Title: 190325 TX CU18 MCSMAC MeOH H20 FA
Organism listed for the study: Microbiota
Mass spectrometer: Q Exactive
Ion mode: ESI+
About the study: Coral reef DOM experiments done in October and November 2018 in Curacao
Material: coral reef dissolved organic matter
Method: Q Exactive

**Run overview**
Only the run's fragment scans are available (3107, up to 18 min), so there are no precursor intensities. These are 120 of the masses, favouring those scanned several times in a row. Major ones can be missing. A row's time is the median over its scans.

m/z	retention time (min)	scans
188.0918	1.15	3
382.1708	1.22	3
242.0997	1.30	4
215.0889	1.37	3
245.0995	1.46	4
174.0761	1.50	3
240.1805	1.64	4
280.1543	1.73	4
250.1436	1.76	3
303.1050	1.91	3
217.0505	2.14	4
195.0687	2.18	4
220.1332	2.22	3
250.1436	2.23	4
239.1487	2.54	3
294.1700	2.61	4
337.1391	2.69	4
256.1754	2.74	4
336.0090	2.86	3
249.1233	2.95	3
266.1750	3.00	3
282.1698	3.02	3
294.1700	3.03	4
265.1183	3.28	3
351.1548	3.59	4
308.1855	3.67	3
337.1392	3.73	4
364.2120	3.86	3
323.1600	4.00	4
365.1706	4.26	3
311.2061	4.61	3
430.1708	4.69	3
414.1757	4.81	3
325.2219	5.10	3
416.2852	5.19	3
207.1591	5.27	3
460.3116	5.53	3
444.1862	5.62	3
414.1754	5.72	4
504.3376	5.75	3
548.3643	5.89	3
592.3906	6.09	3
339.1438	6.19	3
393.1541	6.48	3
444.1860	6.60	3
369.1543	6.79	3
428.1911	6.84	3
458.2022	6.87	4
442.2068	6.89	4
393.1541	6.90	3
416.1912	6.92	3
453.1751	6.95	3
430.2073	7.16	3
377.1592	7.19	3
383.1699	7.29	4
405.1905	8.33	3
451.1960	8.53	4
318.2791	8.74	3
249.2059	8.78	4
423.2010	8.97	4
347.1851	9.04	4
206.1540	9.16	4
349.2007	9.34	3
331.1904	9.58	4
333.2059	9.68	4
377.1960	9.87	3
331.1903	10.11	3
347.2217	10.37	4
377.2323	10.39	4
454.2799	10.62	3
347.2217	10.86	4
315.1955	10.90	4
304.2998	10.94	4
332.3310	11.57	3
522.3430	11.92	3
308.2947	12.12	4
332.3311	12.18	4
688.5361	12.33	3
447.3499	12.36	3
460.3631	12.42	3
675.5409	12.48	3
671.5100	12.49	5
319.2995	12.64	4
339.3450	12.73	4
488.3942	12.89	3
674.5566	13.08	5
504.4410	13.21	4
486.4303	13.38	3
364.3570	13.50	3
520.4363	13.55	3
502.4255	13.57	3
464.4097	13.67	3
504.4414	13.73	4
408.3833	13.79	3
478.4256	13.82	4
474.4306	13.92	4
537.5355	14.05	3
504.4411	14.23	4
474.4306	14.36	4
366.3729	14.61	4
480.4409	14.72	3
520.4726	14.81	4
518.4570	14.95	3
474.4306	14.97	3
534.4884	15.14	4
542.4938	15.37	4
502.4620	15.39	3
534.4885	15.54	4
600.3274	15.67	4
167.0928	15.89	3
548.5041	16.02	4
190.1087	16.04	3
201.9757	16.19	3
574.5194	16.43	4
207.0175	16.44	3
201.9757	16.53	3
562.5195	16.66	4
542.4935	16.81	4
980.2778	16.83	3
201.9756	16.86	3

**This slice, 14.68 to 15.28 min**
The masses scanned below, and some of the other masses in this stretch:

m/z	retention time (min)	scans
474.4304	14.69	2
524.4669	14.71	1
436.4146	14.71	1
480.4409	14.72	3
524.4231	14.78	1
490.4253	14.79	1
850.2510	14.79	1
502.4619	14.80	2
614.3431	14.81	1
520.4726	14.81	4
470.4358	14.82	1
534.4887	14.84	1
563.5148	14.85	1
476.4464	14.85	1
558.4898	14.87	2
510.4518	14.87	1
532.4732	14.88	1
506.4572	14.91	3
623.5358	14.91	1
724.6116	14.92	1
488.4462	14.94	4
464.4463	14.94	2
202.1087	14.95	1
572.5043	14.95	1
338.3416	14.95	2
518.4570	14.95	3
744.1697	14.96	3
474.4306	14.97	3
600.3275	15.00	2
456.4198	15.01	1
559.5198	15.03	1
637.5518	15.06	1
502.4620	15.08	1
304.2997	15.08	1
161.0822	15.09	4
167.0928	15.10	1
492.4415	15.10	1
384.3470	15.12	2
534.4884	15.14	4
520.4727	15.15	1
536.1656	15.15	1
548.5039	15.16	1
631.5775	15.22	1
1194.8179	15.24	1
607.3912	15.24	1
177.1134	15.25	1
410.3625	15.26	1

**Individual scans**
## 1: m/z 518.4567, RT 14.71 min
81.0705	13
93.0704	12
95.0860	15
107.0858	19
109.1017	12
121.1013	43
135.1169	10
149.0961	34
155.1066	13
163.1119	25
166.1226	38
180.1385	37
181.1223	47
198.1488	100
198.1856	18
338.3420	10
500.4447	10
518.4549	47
The ion is C33H60NO3+. (p = 0.91).
Peak formulas, by exact mass: m/z 81.0705 C6H9+; m/z 93.0704 C7H9+; m/z 95.0860 C7H11+; m/z 107.0858 C8H11+; m/z 109.1017 C8H13+; m/z 121.1013 C9H13+; m/z 135.1169 C10H15+; m/z 149.0961 C10H13O+; m/z 155.1066 C9H15O2+; m/z 163.1119 C11H15O+; m/z 166.1226 C10H16NO+; m/z 180.1385 C11H18NO+; m/z 181.1223 C11H17O2+; m/z 198.1488 C11H20NO2+; m/z 198.1856 C12H24NO+; m/z 338.3420 C22H44NO+; m/z 518.4549 C33H60NO3+ precursor

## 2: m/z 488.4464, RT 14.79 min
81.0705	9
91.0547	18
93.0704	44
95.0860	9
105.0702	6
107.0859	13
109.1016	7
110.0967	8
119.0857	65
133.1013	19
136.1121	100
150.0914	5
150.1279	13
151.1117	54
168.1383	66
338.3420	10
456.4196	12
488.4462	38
Tentative composition C32H58NO2+. (p = 0.69).
Peak formulas, by exact mass: m/z 81.0705 C6H9+; m/z 91.0547 C7H7+; m/z 93.0704 C7H9+; m/z 95.0860 C7H11+; m/z 105.0702 C8H9+; m/z 107.0859 C8H11+; m/z 109.1016 C8H13+; m/z 110.0967 C7H12N+; m/z 119.0857 C9H11+; m/z 133.1013 C10H13+; m/z 136.1121 C9H14N+; m/z 150.0914 C9H12NO+; m/z 150.1279 C10H16N+; m/z 151.1117 C10H15O+; m/z 168.1383 C10H18NO+; m/z 338.3420 C22H44NO+; m/z 488.4462 C32H58NO2+ precursor

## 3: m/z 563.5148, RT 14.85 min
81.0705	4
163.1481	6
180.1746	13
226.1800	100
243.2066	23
Tentative composition C35H67N2O3+. (p = 0.65).
Peak formulas, by exact mass: m/z 81.0705 C6H9+; m/z 163.1481 C12H19+; m/z 180.1746 C12H22N+; m/z 226.1800 C13H24NO2+; m/z 243.2066 C13H27N2O2+
Chance of each structure for C35H66N2O3 [M+H]+: CCCCCCCCC=CCCCCCCCCCCCC(=O)NC(=O)CCCCCCCCCCCC(N)=O (in silico) (0.18); other (0.82)

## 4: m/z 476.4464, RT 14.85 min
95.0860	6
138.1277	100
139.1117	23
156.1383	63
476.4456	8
Tentative composition C31H58NO2+. (p = 0.84).
Peak formulas, by exact mass: m/z 95.0860 C7H11+; m/z 138.1277 C9H16N+; m/z 139.1117 C9H15O+; m/z 156.1383 C9H18NO+; m/z 476.4456 C31H58NO2+ precursor

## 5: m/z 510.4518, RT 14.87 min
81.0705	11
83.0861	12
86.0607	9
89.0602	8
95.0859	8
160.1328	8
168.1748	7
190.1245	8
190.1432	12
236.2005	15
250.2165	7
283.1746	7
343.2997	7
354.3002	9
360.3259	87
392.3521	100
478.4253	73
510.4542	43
Tentative composition C31H60NO4+. (p = 0.57).
Peak formulas, by exact mass: m/z 81.0705 C6H9+; m/z 83.0861 C6H11+; m/z 95.0859 C7H11+; m/z 160.1328 C8H18NO2+; m/z 168.1748 C11H22N+; m/z 190.1432 C9H20NO3+; m/z 236.2005 C15H26NO+; m/z 250.2165 C16H28NO+; m/z 354.3002 C21H40NO3+; m/z 392.3521 C25H46NO2+; m/z 478.4253 C30H56NO3+; m/z 510.4542 C31H60NO4+ precursor

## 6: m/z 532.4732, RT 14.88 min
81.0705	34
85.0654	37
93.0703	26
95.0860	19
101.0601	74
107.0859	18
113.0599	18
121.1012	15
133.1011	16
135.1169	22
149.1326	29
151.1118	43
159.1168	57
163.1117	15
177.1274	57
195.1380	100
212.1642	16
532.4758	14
Candidate ion formulas, none certain: C34H62NO3+ 0.74. The first would be C34H61NO3 as [M+H]+. If C34H62NO3+: peaks explained: 212.1642 C12H22NO2+, 195.1380 C12H19O2+, 177.1274 C12H17O+, 163.1117 C11H15O+, 159.1168 C12H15+, 151.1118 C10H15O+, 149.1326 C11H17+, 135.1169 C10H15+, 133.1011 C10H13+, 121.1012 C9H13+, 113.0599 C6H9O2+, 107.0859 C8H11+, 101.0601 C5H9O2+, 95.0860 C7H11+, 93.0703 C7H9+, 85.0654 C5H9O+, 81.0705 C6H9+.

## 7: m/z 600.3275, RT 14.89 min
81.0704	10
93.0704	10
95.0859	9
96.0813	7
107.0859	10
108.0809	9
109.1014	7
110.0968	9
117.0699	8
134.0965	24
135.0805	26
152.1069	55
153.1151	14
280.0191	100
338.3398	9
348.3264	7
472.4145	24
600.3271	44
By mass alone: 152.1069 C9H14NO+, 135.0805 C9H11O+, 134.0965 C9H12N+, 117.0699 C9H9+, 110.0968 C7H12N+, 109.1014 C8H13+, 108.0809 C7H10N+, 107.0859 C8H11+, 96.0813 C6H10N+, 95.0859 C7H11+, 93.0704 C7H9+, 81.0704 C6H9+.

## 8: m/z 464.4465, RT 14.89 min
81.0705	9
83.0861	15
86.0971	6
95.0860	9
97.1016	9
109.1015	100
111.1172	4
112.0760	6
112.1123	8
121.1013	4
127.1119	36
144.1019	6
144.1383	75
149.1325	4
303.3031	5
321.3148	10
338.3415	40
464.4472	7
Tentative composition C30H58NO2+. (p = 0.72).
Peak formulas, by exact mass: m/z 81.0705 C6H9+; m/z 83.0861 C6H11+; m/z 86.0971 C5H12N+; m/z 95.0860 C7H11+; m/z 97.1016 C7H13+; m/z 109.1015 C8H13+; m/z 111.1172 C8H15+; m/z 112.0760 C6H10NO+; m/z 112.1123 C7H14N+; m/z 121.1013 C9H13+; m/z 127.1119 C8H15O+; m/z 144.1019 C7H14NO2+; m/z 144.1383 C8H18NO+; m/z 149.1325 C11H17+; m/z 338.3415 C22H44NO+; m/z 464.4472 C30H58NO2+ precursor

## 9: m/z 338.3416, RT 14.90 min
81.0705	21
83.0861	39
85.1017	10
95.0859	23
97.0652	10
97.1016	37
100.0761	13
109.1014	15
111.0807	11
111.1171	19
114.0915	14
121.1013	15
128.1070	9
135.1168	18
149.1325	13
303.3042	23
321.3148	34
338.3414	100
The ion is C22H44NO+. (p = 1.00). Class: Fatty Acyls.
Peak formulas, by exact mass: m/z 81.0705 C6H9+; m/z 83.0861 C6H11+; m/z 85.1017 C6H13+; m/z 95.0859 C7H11+; m/z 97.0652 C6H9O+; m/z 97.1016 C7H13+; m/z 100.0761 C5H10NO+; m/z 109.1014 C8H13+; m/z 111.0807 C7H11O+; m/z 111.1171 C8H15+; m/z 114.0915 C6H12NO+; m/z 121.1013 C9H13+; m/z 128.1070 C7H14NO+; m/z 135.1168 C10H15+; m/z 149.1325 C11H17+; m/z 338.3414 C22H44NO+ precursor

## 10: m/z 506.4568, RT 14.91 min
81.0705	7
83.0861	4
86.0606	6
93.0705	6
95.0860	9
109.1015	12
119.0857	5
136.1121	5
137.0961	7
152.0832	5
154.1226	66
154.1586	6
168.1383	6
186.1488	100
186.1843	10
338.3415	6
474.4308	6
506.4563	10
Likely formula C32H59NO3 ([M+H]+, ion C32H60NO3+). (p = 0.87).
Peak formulas, by exact mass: m/z 81.0705 C6H9+; m/z 83.0861 C6H11+; m/z 86.0606 C4H8NO+; m/z 93.0705 C7H9+; m/z 95.0860 C7H11+; m/z 109.1015 C8H13+; m/z 119.0857 C9H11+; m/z 136.1121 C9H14N+; m/z 137.0961 C9H13O+; m/z 154.1226 C9H16NO+; m/z 154.1586 C10H20N+; m/z 168.1383 C10H18NO+; m/z 186.1488 C10H20NO2+; m/z 338.3415 C22H44NO+; m/z 474.4308 C31H56NO2+; m/z 506.4563 C32H60NO3+ precursor
Chance of each structure for C32H59NO3 [M+H]+: CCCCCCCCC=CCCCCCCCCCCCC(=O)NCC1(CC(=O)OC)CCCCC1 (in silico) (0.20); other (0.80)

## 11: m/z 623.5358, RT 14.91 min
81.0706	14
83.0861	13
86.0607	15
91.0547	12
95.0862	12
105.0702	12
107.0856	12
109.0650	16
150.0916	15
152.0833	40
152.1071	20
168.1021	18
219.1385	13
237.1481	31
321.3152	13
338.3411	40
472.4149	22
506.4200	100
By mass alone: 152.1071 C9H14NO+, 150.0916 C9H12NO+, 109.0650 C7H9O+, 107.0856 C8H11+, 105.0702 C8H9+, 95.0862 C7H11+, 91.0547 C7H7+, 86.0607 C4H8NO+, 83.0861 C6H11+.

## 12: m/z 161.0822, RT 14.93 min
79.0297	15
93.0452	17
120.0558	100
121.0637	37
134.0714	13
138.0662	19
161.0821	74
The ion is C8H9N4+. (p = 1.00).
Peak formulas, by exact mass: m/z 79.0297 C4H3N2+; m/z 93.0452 C5H5N2+; m/z 120.0558 C6H6N3+; m/z 121.0637 C6H7N3+•; m/z 134.0714 C7H8N3+; m/z 161.0821 C8H9N4+ precursor

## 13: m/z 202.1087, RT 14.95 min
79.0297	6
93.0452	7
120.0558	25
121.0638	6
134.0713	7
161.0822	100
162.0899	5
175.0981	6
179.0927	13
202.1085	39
The ion is C10H12N5+. (p = 0.99).
Peak formulas, by exact mass: m/z 79.0297 C4H3N2+; m/z 93.0452 C5H5N2+; m/z 120.0558 C6H6N3+; m/z 134.0713 C7H8N3+; m/z 161.0822 C8H9N4+; m/z 175.0981 C9H11N4+; m/z 202.1085 C10H12N5+ precursor

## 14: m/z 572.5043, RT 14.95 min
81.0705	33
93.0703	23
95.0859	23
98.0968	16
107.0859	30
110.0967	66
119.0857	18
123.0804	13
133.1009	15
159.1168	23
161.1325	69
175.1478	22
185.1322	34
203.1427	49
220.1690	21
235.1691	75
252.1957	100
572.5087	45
By mass alone: 161.1325 C12H17+, 159.1168 C12H15+, 123.0804 C8H11O+, 119.0857 C9H11+, 110.0967 C7H12N+, 107.0859 C8H11+, 98.0968 C6H12N+, 95.0859 C7H11+, 93.0703 C7H9+, 81.0705 C6H9+.

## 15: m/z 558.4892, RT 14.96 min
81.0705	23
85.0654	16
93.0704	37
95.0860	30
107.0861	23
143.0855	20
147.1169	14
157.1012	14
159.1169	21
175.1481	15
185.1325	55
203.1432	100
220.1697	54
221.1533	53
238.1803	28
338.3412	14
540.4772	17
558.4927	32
Candidate ion formulas, none certain: C36H64NO3+ 0.85. The first would be C36H63NO3 as [M+H]+. If C36H64NO3+: peaks explained: 540.4772 C36H62NO2+, 238.1803 C14H24NO2+, 221.1533 C14H21O2+, 220.1697 C14H22NO+, 203.1432 C14H19O+, 185.1325 C14H17+, 175.1481 C13H19+, 159.1169 C12H15+, 157.1012 C12H13+, 147.1169 C11H15+, 143.0855 C11H11+, 107.0861 C8H11+, 95.0860 C7H11+, 93.0704 C7H9+, 85.0654 C5H9O+, 81.0705 C6H9+.

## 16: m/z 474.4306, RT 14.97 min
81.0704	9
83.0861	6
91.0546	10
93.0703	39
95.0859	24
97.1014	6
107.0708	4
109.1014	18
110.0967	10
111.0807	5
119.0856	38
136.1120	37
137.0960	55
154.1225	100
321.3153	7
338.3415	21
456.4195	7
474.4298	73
Tentative composition C31H56NO2+. (p = 0.82).
Peak formulas, by exact mass: m/z 81.0704 C6H9+; m/z 83.0861 C6H11+; m/z 91.0546 C7H7+; m/z 93.0703 C7H9+; m/z 95.0859 C7H11+; m/z 97.1014 C7H13+; m/z 109.1014 C8H13+; m/z 110.0967 C7H12N+; m/z 111.0807 C7H11O+; m/z 119.0856 C9H11+; m/z 136.1120 C9H14N+; m/z 137.0960 C9H13O+; m/z 154.1225 C9H16NO+; m/z 321.3153 C22H41O+; m/z 338.3415 C22H44NO+; m/z 474.4298 C31H56NO2+ precursor

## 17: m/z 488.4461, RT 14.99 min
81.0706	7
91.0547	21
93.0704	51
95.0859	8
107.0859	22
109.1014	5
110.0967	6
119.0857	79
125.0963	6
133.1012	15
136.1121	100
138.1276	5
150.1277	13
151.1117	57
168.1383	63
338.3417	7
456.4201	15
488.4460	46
Tentative composition C32H58NO2+. (p = 0.69).
Peak formulas, by exact mass: m/z 81.0706 C6H9+; m/z 91.0547 C7H7+; m/z 93.0704 C7H9+; m/z 95.0859 C7H11+; m/z 107.0859 C8H11+; m/z 109.1014 C8H13+; m/z 110.0967 C7H12N+; m/z 119.0857 C9H11+; m/z 125.0963 C8H13O+; m/z 133.1012 C10H13+; m/z 136.1121 C9H14N+; m/z 138.1276 C9H16N+; m/z 150.1277 C10H16N+; m/z 151.1117 C10H15O+; m/z 168.1383 C10H18NO+; m/z 338.3417 C22H44NO+; m/z 456.4201 C31H54NO+; m/z 488.4460 C32H58NO2+ precursor

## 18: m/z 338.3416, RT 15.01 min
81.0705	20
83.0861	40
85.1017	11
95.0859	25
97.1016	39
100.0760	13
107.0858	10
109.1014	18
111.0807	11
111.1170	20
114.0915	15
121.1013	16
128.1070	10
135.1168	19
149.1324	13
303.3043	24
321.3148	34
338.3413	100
The ion is C22H44NO+. (p = 1.00). Class: Fatty Acyls.
Peak formulas, by exact mass: m/z 81.0705 C6H9+; m/z 83.0861 C6H11+; m/z 85.1017 C6H13+; m/z 95.0859 C7H11+; m/z 97.1016 C7H13+; m/z 100.0760 C5H10NO+; m/z 107.0858 C8H11+; m/z 109.1014 C8H13+; m/z 111.0807 C7H11O+; m/z 111.1170 C8H15+; m/z 114.0915 C6H12NO+; m/z 121.1013 C9H13+; m/z 128.1070 C7H14NO+; m/z 135.1168 C10H15+; m/z 149.1324 C11H17+; m/z 338.3413 C22H44NO+ precursor

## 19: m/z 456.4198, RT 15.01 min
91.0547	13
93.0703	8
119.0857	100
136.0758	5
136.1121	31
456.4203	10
The ion is C31H54NO+. (p = 0.99).
Peak formulas, by exact mass: m/z 91.0547 C7H7+; m/z 93.0703 C7H9+; m/z 119.0857 C9H11+; m/z 136.0758 C8H10NO+; m/z 136.1121 C9H14N+; m/z 456.4203 C31H54NO+ precursor

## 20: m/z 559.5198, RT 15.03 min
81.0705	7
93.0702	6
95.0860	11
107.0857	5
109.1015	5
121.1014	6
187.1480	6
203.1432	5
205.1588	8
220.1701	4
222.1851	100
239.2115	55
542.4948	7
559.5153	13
Tentative composition C36H67N2O2+. (p = 0.54).
Peak formulas, by exact mass: m/z 81.0705 C6H9+; m/z 93.0702 C7H9+; m/z 95.0860 C7H11+; m/z 107.0857 C8H11+; m/z 109.1015 C8H13+; m/z 121.1014 C9H13+; m/z 187.1480 C14H19+; m/z 203.1432 C14H19O+; m/z 205.1588 C14H21O+; m/z 220.1701 C14H22NO+; m/z 222.1851 C14H24NO+; m/z 239.2115 C14H27N2O+; m/z 542.4948 C36H64NO2+; m/z 559.5153 C36H67N2O2+ precursor

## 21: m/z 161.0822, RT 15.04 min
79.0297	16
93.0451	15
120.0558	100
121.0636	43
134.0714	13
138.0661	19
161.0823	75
The ion is C8H9N4+. (p = 1.00).
Peak formulas, by exact mass: m/z 79.0297 C4H3N2+; m/z 93.0451 C5H5N2+; m/z 120.0558 C6H6N3+; m/z 121.0636 C6H7N3+•; m/z 134.0714 C7H8N3+; m/z 161.0823 C8H9N4+ precursor

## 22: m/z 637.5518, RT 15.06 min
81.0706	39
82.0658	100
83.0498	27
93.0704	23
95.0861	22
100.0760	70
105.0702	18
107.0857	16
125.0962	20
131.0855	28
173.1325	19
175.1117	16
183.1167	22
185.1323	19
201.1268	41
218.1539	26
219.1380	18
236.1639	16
By mass alone: 173.1325 C13H17+, 131.0855 C10H11+, 125.0962 C8H13O+, 107.0857 C8H11+, 105.0702 C8H9+, 100.0760 C5H10NO+, 95.0861 C7H11+, 93.0704 C7H9+, 83.0498 C5H7O+, 82.0658 C5H8N+.

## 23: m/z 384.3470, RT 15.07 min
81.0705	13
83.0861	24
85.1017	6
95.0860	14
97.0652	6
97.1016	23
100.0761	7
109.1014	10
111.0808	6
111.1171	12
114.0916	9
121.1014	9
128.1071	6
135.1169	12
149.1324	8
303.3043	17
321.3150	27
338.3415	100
The ion is C23H46NO3+. (p = 1.00).
Peak formulas, by exact mass: m/z 81.0705 C6H9+; m/z 83.0861 C6H11+; m/z 85.1017 C6H13+; m/z 95.0860 C7H11+; m/z 97.0652 C6H9O+; m/z 97.1016 C7H13+; m/z 100.0761 C5H10NO+; m/z 109.1014 C8H13+; m/z 111.0808 C7H11O+; m/z 111.1171 C8H15+; m/z 114.0916 C6H12NO+; m/z 121.1014 C9H13+; m/z 128.1071 C7H14NO+; m/z 135.1169 C10H15+; m/z 149.1324 C11H17+; m/z 321.3150 C22H41O+

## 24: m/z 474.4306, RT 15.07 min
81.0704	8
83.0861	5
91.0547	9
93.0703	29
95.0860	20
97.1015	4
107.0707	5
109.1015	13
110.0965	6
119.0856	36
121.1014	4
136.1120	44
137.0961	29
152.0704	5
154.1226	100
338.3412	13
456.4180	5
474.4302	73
Tentative composition C31H56NO2+. (p = 0.82).
Peak formulas, by exact mass: m/z 81.0704 C6H9+; m/z 83.0861 C6H11+; m/z 91.0547 C7H7+; m/z 93.0703 C7H9+; m/z 95.0860 C7H11+; m/z 97.1015 C7H13+; m/z 109.1015 C8H13+; m/z 110.0965 C7H12N+; m/z 119.0856 C9H11+; m/z 121.1014 C9H13+; m/z 136.1120 C9H14N+; m/z 137.0961 C9H13O+; m/z 152.0704 C8H10NO2+; m/z 154.1226 C9H16NO+; m/z 474.4302 C31H56NO2+ precursor

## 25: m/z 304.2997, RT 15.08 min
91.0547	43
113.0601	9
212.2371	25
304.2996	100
Benzododecinium, CCCCCCCCCCCC[N+](C)(C)Cc1ccccc1 or a close isomer (C21H38N, [M]+). (p = 0.92). Class: Benzene and substituted derivatives.
Peak formulas, by exact mass: m/z 91.0547 C7H7+; m/z 212.2371 C14H30N+; m/z 304.2996 C21H38N+ precursor

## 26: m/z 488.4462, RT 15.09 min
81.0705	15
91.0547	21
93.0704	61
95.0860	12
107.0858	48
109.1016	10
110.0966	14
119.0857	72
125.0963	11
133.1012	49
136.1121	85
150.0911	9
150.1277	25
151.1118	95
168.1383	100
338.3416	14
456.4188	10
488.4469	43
Tentative composition C32H58NO2+. (p = 0.69).
Peak formulas, by exact mass: m/z 81.0705 C6H9+; m/z 91.0547 C7H7+; m/z 93.0704 C7H9+; m/z 95.0860 C7H11+; m/z 107.0858 C8H11+; m/z 109.1016 C8H13+; m/z 110.0966 C7H12N+; m/z 119.0857 C9H11+; m/z 125.0963 C8H13O+; m/z 133.1012 C10H13+; m/z 136.1121 C9H14N+; m/z 150.0911 C9H12NO+; m/z 150.1277 C10H16N+; m/z 151.1118 C10H15O+; m/z 168.1383 C10H18NO+; m/z 338.3416 C22H44NO+; m/z 488.4469 C32H58NO2+ precursor

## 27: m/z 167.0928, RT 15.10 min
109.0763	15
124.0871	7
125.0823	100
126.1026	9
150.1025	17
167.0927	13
Likely formula C7H10N4O ([M+H]+, ion C7H11N4O+). (p = 0.92). Class: Organonitrogen compounds.
Peak formulas, by exact mass: m/z 109.0763 C6H9N2+; m/z 124.0871 C6H10N3+; m/z 125.0823 C5H9N4+; m/z 167.0927 C7H11N4O+ precursor
Chance of each structure for C7H10N4O [M+H]+: CC(=O)Nc1nc(C)nc(C)n1 (in silico) (0.06); CC(=O)Nc1nnc(C)c(C)n1 (in silico) (0.05); N-[6-(methylamino)pyrimidin-4-yl]acetamide, CNc1cc(NC(C)=O)ncn1 (0.04); other (0.85)

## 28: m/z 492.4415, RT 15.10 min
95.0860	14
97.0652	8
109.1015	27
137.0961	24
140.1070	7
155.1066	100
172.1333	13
Tentative composition C31H58NO3+. (p = 0.68).
Peak formulas, by exact mass: m/z 95.0860 C7H11+; m/z 97.0652 C6H9O+; m/z 109.1015 C8H13+; m/z 137.0961 C9H13O+; m/z 140.1070 C8H14NO+; m/z 155.1066 C9H15O2+; m/z 172.1333 C9H18NO2+

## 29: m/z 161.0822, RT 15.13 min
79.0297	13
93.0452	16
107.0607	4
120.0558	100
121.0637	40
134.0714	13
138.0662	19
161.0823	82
The ion is C8H9N4+. (p = 1.00).
Peak formulas, by exact mass: m/z 79.0297 C4H3N2+; m/z 93.0452 C5H5N2+; m/z 107.0607 C6H7N2+; m/z 120.0558 C6H6N3+; m/z 121.0637 C6H7N3+•; m/z 134.0714 C7H8N3+; m/z 161.0823 C8H9N4+ precursor

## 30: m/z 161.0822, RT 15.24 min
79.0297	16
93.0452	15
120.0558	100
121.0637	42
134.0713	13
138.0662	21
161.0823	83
The ion is C8H9N4+. (p = 1.00).
Peak formulas, by exact mass: m/z 79.0297 C4H3N2+; m/z 93.0452 C5H5N2+; m/z 120.0558 C6H6N3+; m/z 121.0637 C6H7N3+•; m/z 134.0713 C7H8N3+; m/z 161.0823 C8H9N4+ precursor

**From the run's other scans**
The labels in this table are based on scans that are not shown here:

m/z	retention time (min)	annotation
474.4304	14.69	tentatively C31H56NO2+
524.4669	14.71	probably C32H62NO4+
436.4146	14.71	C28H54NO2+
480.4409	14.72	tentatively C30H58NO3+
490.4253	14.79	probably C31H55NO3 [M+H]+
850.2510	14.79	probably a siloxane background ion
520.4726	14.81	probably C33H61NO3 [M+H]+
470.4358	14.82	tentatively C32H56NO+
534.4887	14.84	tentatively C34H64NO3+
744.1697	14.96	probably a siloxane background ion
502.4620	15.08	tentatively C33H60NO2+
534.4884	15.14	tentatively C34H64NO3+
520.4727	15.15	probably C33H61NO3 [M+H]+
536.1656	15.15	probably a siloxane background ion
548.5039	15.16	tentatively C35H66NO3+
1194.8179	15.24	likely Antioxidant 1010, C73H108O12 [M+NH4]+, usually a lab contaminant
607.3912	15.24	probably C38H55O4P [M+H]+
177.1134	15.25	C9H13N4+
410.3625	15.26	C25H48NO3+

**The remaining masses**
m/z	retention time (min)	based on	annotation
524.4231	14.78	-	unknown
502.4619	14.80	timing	probably [M+H-H2O]+ of the molecule that gives 520.4726 (C33H61NO3)
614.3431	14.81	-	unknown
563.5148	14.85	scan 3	tentatively C35H67N2O3+
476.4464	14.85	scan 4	tentatively C31H58NO2+
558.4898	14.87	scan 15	unknown
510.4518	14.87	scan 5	tentatively C31H60NO4+
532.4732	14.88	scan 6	unknown
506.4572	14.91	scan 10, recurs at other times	probably C32H59NO3 [M+H]+ (perhaps background, or a peak's tail)
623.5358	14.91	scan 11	unknown
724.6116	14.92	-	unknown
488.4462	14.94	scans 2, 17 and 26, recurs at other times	tentatively C32H58NO2+ (perhaps background, or a peak's tail)
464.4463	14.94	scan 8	tentatively C30H58NO2+
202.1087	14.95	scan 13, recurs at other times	C10H12N5+ (perhaps background, or a peak's tail)
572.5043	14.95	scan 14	unknown
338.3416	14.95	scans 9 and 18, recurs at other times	C22H44NO+ (perhaps background, or a peak's tail)
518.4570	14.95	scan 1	C33H60NO3+
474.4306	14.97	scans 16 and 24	tentatively C31H56NO2+
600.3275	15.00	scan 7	unknown
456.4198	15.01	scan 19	C31H54NO+
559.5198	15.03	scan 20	tentatively C36H67N2O2+
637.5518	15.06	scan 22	unknown
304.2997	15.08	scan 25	Benzododecinium or an isomer, C21H38N [M]+, usually a lab contaminant
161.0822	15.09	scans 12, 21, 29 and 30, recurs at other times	C8H9N4+ (perhaps background, or a peak's tail)
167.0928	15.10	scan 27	probably C7H10N4O [M+H]+
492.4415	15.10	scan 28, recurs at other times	tentatively C31H58NO3+ (perhaps background, or a peak's tail)
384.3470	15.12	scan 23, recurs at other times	C23H46NO3+ (perhaps background, or a peak's tail)
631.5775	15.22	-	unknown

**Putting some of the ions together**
- At 14.81 min, 2 masses probably come from one molecule, C33H61NO3: 520.4726 [M+H]+ and 502.4619 [M+H-H2O]+.